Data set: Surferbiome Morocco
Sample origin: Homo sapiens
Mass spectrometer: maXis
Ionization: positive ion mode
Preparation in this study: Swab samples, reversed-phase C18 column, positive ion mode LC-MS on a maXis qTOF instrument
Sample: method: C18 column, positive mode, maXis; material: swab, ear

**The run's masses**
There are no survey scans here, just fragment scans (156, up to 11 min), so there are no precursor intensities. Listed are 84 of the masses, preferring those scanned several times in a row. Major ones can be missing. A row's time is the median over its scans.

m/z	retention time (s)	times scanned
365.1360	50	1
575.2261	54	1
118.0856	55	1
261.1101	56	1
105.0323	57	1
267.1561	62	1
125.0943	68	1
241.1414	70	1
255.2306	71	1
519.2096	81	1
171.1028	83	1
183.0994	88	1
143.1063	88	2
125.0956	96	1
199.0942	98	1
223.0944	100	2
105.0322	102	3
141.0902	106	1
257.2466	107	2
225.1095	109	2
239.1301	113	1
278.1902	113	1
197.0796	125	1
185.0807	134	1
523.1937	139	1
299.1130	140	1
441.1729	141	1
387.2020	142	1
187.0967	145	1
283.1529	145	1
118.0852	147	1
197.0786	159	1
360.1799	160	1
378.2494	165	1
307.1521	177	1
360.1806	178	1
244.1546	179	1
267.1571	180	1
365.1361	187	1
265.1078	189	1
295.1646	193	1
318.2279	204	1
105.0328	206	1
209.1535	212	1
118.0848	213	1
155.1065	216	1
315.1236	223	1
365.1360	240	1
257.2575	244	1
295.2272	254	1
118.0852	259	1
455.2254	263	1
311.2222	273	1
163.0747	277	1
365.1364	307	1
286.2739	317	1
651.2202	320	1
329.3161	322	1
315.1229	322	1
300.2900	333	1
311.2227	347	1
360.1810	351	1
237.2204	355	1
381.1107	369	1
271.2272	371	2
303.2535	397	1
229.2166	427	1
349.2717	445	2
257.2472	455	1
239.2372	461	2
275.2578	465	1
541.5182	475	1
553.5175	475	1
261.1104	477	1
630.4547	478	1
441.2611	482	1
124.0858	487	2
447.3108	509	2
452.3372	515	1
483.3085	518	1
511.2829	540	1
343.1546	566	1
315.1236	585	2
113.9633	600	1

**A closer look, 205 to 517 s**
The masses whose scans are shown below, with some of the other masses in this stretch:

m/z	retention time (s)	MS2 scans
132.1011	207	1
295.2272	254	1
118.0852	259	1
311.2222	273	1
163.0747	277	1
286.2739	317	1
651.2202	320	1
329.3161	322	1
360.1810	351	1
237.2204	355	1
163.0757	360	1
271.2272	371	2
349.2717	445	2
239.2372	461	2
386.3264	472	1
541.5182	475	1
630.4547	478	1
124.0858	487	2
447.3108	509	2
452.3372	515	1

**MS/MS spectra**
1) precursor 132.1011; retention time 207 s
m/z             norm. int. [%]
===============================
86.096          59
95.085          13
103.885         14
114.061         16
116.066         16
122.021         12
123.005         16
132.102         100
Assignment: Precursor loses CH2O2 to 86.096. Small ions: 86.096 C5H12N+. Possible markers: 86.096 (leucine or isoleucine immonium).

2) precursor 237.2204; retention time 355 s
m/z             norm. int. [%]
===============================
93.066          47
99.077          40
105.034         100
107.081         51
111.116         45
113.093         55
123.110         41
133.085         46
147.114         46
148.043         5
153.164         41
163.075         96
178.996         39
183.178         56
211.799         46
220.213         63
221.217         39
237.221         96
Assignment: Ion formula probably C16H29O+. A better scan would help confirm this. Much of the strong signal is not assigned to this ion.

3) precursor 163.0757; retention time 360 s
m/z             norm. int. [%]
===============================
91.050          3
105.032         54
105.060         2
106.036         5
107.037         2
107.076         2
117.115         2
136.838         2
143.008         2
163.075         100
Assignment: Composition C10H11O2+; not identified further. A better scan would help confirm this.

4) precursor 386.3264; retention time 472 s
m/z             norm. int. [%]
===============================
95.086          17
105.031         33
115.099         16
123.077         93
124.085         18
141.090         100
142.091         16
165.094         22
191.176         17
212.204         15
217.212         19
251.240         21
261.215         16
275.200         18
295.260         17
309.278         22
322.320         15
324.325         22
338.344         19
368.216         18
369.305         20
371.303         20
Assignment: Precursor loses C3H9NO2 to 295.260.

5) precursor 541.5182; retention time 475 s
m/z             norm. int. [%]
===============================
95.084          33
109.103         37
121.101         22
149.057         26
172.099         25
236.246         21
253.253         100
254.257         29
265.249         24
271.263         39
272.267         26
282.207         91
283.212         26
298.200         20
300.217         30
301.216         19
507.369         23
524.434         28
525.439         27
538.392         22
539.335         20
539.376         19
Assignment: Small ions: 109.103 C8H13+.

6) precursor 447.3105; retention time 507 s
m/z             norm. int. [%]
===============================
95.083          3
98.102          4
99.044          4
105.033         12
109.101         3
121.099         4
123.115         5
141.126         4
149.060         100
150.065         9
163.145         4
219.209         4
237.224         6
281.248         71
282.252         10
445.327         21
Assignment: Likely formula C27H42O5 ([M+H]+, ion C27H43O5+). A better scan would help confirm this. Estimated probability 0.89.
Fragment ions:
  m/z 149.060 C9H9O2+
  m/z 237.224 C16H29O+
  m/z 281.248 C18H33O2+
Candidates for C27H42O5 [M+H]+, with the chance of each:
  CCCCCCC=CCCCCCCCC(=O)OCCOCCOC(=O)c1ccccc1 (in silico), p=0.17
  something else, p=0.83

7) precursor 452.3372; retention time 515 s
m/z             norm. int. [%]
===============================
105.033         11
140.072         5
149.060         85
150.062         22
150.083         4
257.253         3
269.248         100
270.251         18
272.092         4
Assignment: Likely formula C26H42O5 ([M+NH4]+, ion C26H46NO5+). Estimated probability 0.82.
Fragment ions:
  m/z 105.033 C7H5O+
  m/z 149.060 C9H9O2+
  m/z 269.248 C17H33O2+
Candidates for C26H42O5 [M+NH4]+, with the chance of each:
  CCCCCCCCCCCCCCC(=O)OCCOCCOC(=O)c1ccccc1 (in silico), p=0.08
  CCCCCCCCCCCCCC(=O)OCC(C)OCCOC(=O)c1ccccc1 (in silico), p=0.03
  something else, p=0.89

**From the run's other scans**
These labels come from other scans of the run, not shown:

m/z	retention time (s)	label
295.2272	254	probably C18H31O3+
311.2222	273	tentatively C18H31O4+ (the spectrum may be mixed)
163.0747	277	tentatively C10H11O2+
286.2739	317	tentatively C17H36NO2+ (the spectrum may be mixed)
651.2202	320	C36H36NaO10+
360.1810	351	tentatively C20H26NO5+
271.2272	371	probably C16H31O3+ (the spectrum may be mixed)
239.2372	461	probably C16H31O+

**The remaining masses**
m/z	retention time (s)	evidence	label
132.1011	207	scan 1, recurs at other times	unlabelled (perhaps background, or a peak's tail)
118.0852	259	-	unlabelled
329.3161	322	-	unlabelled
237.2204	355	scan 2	tentatively C16H29O+ (the spectrum may be mixed)
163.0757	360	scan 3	probably C10H11O2+
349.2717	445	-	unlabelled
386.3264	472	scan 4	unlabelled
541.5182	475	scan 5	unlabelled
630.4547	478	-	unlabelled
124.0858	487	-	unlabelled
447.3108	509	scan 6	probably C27H42O5 [M+H]+
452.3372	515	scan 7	probably C26H42O5 [M+NH4]+